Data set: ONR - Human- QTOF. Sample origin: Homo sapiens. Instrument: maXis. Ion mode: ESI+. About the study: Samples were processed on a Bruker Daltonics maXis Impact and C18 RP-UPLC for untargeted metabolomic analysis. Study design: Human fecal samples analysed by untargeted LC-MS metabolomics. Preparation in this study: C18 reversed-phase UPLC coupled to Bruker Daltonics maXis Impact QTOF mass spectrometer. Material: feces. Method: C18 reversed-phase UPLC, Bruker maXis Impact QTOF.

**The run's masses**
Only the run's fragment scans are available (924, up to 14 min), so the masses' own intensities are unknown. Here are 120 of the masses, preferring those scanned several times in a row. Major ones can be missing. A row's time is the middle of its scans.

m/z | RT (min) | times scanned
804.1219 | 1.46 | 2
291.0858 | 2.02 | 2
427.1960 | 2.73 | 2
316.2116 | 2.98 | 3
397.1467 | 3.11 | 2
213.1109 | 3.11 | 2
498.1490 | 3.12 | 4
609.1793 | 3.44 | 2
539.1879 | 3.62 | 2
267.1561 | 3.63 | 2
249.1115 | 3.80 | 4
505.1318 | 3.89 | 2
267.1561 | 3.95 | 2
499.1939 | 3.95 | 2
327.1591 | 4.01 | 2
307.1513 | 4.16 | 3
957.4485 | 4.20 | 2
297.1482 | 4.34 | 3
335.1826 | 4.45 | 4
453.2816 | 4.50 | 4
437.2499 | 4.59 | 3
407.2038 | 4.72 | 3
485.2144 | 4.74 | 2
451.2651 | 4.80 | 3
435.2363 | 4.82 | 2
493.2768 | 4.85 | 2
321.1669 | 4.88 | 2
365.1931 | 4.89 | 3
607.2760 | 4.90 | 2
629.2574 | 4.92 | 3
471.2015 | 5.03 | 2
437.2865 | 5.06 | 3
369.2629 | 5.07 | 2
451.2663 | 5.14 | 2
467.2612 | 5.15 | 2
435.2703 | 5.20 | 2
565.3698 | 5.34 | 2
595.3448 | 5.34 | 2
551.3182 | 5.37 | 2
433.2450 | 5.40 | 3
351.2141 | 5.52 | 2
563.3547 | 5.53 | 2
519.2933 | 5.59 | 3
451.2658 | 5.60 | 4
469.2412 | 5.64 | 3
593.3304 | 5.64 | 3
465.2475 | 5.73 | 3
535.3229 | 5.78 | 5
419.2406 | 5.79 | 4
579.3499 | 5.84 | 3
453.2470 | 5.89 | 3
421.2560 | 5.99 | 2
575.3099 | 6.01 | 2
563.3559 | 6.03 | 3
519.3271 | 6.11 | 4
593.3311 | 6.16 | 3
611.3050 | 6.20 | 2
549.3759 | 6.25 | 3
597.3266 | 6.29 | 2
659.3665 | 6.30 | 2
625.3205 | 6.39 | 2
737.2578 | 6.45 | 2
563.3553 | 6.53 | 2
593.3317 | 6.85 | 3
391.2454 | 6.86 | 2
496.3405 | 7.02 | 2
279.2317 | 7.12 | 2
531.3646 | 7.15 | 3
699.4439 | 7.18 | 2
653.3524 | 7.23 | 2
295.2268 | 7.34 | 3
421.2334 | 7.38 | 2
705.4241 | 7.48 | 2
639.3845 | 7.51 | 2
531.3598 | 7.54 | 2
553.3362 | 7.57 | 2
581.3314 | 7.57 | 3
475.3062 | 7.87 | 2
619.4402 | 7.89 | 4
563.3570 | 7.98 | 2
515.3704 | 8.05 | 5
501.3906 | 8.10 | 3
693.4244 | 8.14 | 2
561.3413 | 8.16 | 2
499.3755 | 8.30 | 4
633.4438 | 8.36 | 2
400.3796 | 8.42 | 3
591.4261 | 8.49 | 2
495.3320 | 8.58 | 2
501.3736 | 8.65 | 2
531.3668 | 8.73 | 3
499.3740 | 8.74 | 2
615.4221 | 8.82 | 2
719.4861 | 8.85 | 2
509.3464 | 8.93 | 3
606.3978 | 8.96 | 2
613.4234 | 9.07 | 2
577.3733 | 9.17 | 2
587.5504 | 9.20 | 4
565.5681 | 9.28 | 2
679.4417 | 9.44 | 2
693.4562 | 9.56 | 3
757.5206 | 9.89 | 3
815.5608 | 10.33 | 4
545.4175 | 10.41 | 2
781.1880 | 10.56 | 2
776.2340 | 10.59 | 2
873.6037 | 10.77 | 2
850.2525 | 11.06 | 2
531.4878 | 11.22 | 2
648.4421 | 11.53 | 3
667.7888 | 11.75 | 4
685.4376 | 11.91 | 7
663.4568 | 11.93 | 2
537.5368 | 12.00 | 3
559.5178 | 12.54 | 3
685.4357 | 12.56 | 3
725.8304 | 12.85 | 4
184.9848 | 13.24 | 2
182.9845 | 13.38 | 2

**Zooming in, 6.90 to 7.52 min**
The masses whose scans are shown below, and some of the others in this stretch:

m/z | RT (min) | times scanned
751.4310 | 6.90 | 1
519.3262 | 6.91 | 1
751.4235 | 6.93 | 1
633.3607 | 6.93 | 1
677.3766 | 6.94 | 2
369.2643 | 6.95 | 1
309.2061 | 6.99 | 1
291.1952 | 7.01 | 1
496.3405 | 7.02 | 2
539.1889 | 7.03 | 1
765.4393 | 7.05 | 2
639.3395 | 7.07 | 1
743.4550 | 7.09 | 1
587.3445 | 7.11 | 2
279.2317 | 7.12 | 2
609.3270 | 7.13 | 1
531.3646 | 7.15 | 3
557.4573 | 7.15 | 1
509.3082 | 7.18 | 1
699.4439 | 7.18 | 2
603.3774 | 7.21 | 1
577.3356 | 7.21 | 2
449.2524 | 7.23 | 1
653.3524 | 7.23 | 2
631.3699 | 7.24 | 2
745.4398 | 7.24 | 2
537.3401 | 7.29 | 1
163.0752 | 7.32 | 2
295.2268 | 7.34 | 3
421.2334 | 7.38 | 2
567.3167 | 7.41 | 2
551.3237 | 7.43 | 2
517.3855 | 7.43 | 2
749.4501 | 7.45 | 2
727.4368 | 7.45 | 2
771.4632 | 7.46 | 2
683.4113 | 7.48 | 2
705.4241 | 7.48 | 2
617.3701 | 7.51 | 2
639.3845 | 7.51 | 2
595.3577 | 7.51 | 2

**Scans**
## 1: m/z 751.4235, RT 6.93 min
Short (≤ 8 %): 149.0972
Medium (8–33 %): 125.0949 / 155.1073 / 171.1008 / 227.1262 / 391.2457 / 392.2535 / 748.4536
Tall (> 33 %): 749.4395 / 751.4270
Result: Low-mass fragments fit 149.0972 C10H13O+.

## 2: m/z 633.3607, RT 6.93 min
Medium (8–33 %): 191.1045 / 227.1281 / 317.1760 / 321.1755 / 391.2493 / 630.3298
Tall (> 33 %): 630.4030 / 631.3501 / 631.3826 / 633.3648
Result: Not annotated.

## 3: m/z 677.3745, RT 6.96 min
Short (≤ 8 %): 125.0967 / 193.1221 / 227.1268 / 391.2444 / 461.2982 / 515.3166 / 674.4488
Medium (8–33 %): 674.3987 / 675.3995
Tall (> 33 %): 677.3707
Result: No annotation.

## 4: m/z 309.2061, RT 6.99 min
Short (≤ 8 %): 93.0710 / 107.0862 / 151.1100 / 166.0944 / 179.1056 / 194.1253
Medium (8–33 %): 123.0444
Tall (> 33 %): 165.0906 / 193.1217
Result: Ion formula C18H29O4+; adduct and structure open. Estimated probability 1.00.
Peak formulas, by exact mass:
- 193.1217 C12H17O2+
- 179.1056 C11H15O2+
- 165.0906 C10H13O2+
- 123.0444 C7H7O2+
- 107.0862 C8H11+
- 93.0710 C7H9+

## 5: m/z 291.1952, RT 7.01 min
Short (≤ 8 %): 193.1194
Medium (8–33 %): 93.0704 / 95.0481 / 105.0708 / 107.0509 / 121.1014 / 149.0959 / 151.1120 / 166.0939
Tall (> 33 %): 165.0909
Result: Ion formula C18H27O3+; adduct and structure open. Estimated probability 1.00.
Peak formulas, by exact mass:
- 165.0909 C10H13O2+
- 151.1120 C10H15O+
- 149.0959 C10H13O+
- 121.1014 C9H13+
- 105.0708 C8H9+
- 95.0481 C6H7O+
- 93.0704 C7H9+

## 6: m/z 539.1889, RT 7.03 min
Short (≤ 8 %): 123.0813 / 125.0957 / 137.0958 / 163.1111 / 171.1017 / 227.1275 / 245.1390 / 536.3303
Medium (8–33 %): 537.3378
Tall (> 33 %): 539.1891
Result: Low-mass fragments fit 123.0813 C8H11O+.

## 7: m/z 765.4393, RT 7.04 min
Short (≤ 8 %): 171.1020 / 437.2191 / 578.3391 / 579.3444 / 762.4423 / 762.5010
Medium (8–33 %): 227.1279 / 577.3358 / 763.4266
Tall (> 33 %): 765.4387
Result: Unassigned.

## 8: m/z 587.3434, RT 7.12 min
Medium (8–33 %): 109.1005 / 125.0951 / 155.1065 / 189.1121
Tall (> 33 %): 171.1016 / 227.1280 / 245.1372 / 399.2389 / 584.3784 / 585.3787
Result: Unknown.

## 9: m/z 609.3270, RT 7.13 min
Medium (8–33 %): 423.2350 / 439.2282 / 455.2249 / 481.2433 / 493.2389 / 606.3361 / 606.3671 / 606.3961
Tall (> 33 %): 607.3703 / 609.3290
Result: Unknown.

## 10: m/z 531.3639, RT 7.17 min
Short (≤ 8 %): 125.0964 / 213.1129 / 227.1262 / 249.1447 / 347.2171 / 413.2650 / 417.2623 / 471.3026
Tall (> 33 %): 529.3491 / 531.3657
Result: Tentative composition C30H52NaO6+. This scan alone may not settle the call.

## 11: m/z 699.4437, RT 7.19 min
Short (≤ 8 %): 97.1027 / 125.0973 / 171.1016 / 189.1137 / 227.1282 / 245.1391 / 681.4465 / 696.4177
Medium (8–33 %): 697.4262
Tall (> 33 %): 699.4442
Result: Low-mass fragments fit 125.0973 C8H13O+.

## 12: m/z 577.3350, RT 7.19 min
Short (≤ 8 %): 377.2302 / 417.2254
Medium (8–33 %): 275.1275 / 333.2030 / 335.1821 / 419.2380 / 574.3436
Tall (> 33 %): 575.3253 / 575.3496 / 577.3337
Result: No confident match or formula.

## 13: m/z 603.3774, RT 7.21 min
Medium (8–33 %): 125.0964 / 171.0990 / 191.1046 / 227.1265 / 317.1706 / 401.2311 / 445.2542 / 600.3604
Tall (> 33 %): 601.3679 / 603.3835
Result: Not annotated.

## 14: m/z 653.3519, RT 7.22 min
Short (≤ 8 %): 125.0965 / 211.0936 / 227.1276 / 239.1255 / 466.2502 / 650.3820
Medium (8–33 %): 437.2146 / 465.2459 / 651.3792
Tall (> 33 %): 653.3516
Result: Tentative composition C32H54NaO12+. Estimated probability 0.57.
Peak formulas, by exact mass:
- 653.3516 precursor
- 239.1255 C11H20NaO4+
- 227.1276 C12H19O4+
- 211.0936 C9H16NaO4+
- 125.0965 C8H13O+

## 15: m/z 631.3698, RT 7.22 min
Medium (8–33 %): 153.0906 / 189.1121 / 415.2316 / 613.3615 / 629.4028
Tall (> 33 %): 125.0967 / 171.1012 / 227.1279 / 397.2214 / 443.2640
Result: C32H55O12+; most likely C32H54O12 as [M+H]+. No structure assigned. Estimated probability 0.95.
Peak formulas, by exact mass:
- 613.3615 C32H53O11+
- 443.2640 C23H39O8+
- 415.2316 C21H35O8+
- 397.2214 C21H33O7+
- 227.1279 C12H19O4+
- 189.1121 C9H17O4+
- 171.1012 C9H15O3+
- 153.0906 C9H13O2+
- 125.0967 C8H13O+
Chance of each structure for C32H54O12 [M+H]+:
- CCOC(=O)CCCCCCCC(=O)OCC(COC(=O)CCCCCCCC(=O)O)OC(=O)CCCCCCCC(=O)O (in silico): 7%
- CCOC(=O)CCCCCCCC(=O)OC(COC(=O)CCCCCCCC(=O)O)COC(=O)CCCCCCCC(=O)O (in silico): 3%
- not listed: 90%

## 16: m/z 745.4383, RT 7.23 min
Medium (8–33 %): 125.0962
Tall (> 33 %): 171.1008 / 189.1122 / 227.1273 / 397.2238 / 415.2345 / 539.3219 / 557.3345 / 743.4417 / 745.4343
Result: Tentative composition C38H65O14+. Estimated probability 0.50.
Peak formulas, by exact mass:
- 745.4343 precursor
- 557.3345 C29H49O10+
- 539.3219 C29H47O9+
- 415.2345 C21H35O8+
- 397.2238 C21H33O7+
- 227.1273 C12H19O4+
- 189.1122 C9H17O4+
- 171.1008 C9H15O3+
- 125.0962 C8H13O+

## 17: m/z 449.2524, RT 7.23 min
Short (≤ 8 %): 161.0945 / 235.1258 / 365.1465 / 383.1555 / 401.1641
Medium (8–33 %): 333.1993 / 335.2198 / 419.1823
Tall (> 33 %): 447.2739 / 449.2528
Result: Not annotated.

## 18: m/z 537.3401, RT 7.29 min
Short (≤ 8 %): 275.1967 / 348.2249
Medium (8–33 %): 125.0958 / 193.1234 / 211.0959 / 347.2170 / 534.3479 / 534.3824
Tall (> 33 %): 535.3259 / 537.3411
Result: Ranked ion formulas (unconfirmed): C28H50NaO8+, score 0.43.

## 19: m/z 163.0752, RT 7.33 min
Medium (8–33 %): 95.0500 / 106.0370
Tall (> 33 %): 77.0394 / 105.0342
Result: Ion formula C10H11O2+; adduct and structure open. Estimated probability 0.99.
Peak formulas, by exact mass:
- 105.0342 C7H5O+
- 95.0500 C6H7O+
- 77.0394 C6H5+

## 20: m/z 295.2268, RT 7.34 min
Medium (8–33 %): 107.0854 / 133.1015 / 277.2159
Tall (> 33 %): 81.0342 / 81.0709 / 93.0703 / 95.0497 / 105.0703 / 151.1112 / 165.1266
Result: A weak lead: FA 18:3;O, C18H30O3, [M+H]+. Estimated probability 0.52.
Peak formulas, by exact mass:
- 277.2159 C18H29O2+
- 165.1266 C11H17O+
- 151.1112 C10H15O+
- 133.1015 C10H13+
- 107.0854 C8H11+
- 105.0703 C8H9+
- 95.0497 C6H7O+
- 93.0703 C7H9+
- 81.0709 C6H9+
- 81.0342 C5H5O+

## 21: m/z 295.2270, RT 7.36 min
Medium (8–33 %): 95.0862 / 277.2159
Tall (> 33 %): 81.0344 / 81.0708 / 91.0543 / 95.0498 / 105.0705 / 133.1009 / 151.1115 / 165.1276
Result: A weak lead: FA 18:3;O, C18H30O3, [M+H]+. Estimated probability 0.52.
Peak formulas, by exact mass:
- 277.2159 C18H29O2+
- 165.1276 C11H17O+
- 151.1115 C10H15O+
- 133.1009 C10H13+
- 105.0705 C8H9+
- 95.0862 C7H11+
- 95.0498 C6H7O+
- 91.0543 C7H7+
- 81.0708 C6H9+
- 81.0344 C5H5O+

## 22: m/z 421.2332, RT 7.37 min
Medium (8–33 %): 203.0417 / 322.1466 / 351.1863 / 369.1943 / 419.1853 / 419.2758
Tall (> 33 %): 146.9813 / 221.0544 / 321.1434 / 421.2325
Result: [M+Na]+ of C18H39O7P; best candidate, uncertain: Tri(butoxyethyl)phosphate, CCCCOCCOP(=O)(OCCOCCCC)OCCOCCCC. Estimated probability 0.58. Likely class: Organic phosphoric acids and derivatives.
Peak formulas, by exact mass:
- 421.2325 precursor
- 321.1434 C12H27NaO6P+
- 221.0544 C6H15NaO5P+
- 146.9813 C2H5NaO4P+
Chance of each structure for C18H39O7P [M+Na]+:
- Tri(butoxyethyl)phosphate, CCCCOCCOP(=O)(OCCOCCCC)OCCOCCCC: 63%
- not listed: 37%

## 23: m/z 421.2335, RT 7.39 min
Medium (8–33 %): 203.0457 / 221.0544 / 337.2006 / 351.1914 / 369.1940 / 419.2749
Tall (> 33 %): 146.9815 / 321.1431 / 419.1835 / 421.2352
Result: [M+Na]+ of C18H39O7P, probably Tri(butoxyethyl)phosphate, CCCCOCCOP(=O)(OCCOCCCC)OCCOCCCC. Estimated probability 0.83. Likely class: Organic phosphoric acids and derivatives.
Peak formulas, by exact mass:
- 421.2352 precursor
- 321.1431 C12H27NaO6P+
- 221.0544 C6H15NaO5P+
- 146.9815 C2H5NaO4P+
Chance of each structure for C18H39O7P [M+Na]+:
- Tri(butoxyethyl)phosphate, CCCCOCCOP(=O)(OCCOCCCC)OCCOCCCC: 83%
- not listed: 17%

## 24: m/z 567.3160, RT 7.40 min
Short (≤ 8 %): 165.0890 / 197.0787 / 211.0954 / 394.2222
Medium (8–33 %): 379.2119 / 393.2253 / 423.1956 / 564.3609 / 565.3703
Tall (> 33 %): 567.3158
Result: Tentative composition C28H48NaO10+.

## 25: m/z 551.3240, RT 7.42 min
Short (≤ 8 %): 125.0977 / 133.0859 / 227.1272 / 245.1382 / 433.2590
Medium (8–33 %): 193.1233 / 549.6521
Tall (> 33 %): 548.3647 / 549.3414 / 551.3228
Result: Not annotated.

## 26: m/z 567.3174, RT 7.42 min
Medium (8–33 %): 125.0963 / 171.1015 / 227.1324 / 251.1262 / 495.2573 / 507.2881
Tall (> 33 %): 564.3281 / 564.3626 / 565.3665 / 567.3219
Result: No annotation.

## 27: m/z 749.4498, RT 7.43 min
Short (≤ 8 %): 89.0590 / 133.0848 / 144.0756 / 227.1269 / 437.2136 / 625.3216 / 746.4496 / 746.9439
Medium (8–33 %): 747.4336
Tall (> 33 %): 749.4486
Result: Tentative composition C41H65O12+. This scan alone may not settle the call.

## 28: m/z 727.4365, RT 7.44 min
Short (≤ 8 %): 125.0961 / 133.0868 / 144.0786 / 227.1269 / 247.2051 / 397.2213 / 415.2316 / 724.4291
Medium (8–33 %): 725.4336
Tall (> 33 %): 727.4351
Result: No annotation.

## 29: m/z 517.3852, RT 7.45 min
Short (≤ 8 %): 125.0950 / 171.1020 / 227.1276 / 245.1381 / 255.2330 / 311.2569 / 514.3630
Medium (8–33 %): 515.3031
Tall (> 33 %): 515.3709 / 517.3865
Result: Ranked ion formulas (unconfirmed): C27H53N2O7+, score 0.12; C32H53O5+, score 0.10.

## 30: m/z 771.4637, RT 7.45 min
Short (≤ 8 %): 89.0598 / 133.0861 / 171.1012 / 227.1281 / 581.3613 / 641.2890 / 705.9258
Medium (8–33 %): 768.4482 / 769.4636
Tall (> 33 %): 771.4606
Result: Low-mass fragments fit 89.0598 C4H9O2+. Often a marker: 89.0598 (polyethylene glycol unit); isomers are possible.

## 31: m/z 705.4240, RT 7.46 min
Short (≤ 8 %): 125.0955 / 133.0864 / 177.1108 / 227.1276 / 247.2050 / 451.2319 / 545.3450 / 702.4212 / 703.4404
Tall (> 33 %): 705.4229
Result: Unknown.

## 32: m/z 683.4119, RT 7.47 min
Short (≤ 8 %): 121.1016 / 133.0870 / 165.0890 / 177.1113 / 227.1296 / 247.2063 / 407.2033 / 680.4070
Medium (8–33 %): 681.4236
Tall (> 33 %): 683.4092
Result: Low-mass fragments fit 121.1016 C9H13+.

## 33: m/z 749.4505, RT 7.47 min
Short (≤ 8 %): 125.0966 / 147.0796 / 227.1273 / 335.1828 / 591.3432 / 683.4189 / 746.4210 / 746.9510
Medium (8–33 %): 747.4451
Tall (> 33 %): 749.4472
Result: Tentative composition C41H65O12+. This scan alone may not settle the call.

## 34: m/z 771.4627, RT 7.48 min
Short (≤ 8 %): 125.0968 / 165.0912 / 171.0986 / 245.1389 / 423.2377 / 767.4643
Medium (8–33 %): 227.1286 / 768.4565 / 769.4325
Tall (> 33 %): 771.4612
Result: Low-mass fragments fit 125.0968 C8H13O+.

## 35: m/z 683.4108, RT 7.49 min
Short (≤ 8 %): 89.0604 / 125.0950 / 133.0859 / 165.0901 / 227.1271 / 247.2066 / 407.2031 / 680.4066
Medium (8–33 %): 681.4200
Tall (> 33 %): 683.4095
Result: Low-mass fragments fit 89.0604 C4H9O2+.

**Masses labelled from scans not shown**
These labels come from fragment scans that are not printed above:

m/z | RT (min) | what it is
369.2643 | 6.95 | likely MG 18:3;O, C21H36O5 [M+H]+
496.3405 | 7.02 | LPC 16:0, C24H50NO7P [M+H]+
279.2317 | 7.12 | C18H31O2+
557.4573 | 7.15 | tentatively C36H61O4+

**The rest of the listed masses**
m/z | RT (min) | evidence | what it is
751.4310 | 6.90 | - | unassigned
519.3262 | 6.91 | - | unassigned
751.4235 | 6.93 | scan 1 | unassigned
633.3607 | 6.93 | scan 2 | unassigned
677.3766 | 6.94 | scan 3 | unassigned
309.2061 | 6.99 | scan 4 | C18H29O4+
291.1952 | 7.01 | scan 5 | C18H27O3+
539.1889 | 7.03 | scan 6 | unassigned
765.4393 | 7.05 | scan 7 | unassigned
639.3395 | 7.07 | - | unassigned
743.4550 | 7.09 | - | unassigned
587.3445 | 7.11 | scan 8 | unassigned
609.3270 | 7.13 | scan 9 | unassigned
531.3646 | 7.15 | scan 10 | tentatively C30H52NaO6+
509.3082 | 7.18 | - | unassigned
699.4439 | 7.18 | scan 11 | unassigned
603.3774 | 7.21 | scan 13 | unassigned
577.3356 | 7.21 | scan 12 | unassigned
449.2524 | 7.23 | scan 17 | unassigned
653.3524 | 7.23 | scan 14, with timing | probably [M+Na]+ of the molecule that gives 631.3699 (C32H54O12)
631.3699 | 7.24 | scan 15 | probably C32H54O12 [M+H]+
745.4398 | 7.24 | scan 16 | tentatively C38H65O14+
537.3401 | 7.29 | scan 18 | unassigned
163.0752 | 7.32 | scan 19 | C10H11O2+
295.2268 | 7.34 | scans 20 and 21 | tentatively FA 18:3;O, C18H30O3 [M+H]+
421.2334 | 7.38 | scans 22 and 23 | likely Tri(butoxyethyl)phosphate, C18H39O7P [M+Na]+, usually a lab contaminant
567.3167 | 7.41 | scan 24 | tentatively C28H48NaO10+
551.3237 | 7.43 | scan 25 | unassigned
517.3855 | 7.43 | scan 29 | unassigned
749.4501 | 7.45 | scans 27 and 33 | tentatively C41H65O12+, in a PEG-type series, so probably a contaminant
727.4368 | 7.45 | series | likely a PEG-type polymer or detergent, in a series 44.026 Da apart in neutral mass
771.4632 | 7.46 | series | likely a PEG-type polymer or detergent, in a series 44.026 Da apart in neutral mass
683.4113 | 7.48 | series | likely a PEG-type polymer or detergent, in a series 44.026 Da apart in neutral mass
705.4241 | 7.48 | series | likely a PEG-type polymer or detergent, in a series 44.026 Da apart in neutral mass
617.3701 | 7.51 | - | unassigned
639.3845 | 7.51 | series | likely a PEG-type polymer or detergent, in a series 44.026 Da apart in neutral mass
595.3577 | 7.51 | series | likely a PEG-type polymer or detergent, in a series 44.026 Da apart in neutral mass

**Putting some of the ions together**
- At 7.24 min, 2 masses probably come from one molecule, C32H54O12: 631.3699 [M+H]+ and 653.3524 [M+Na]+.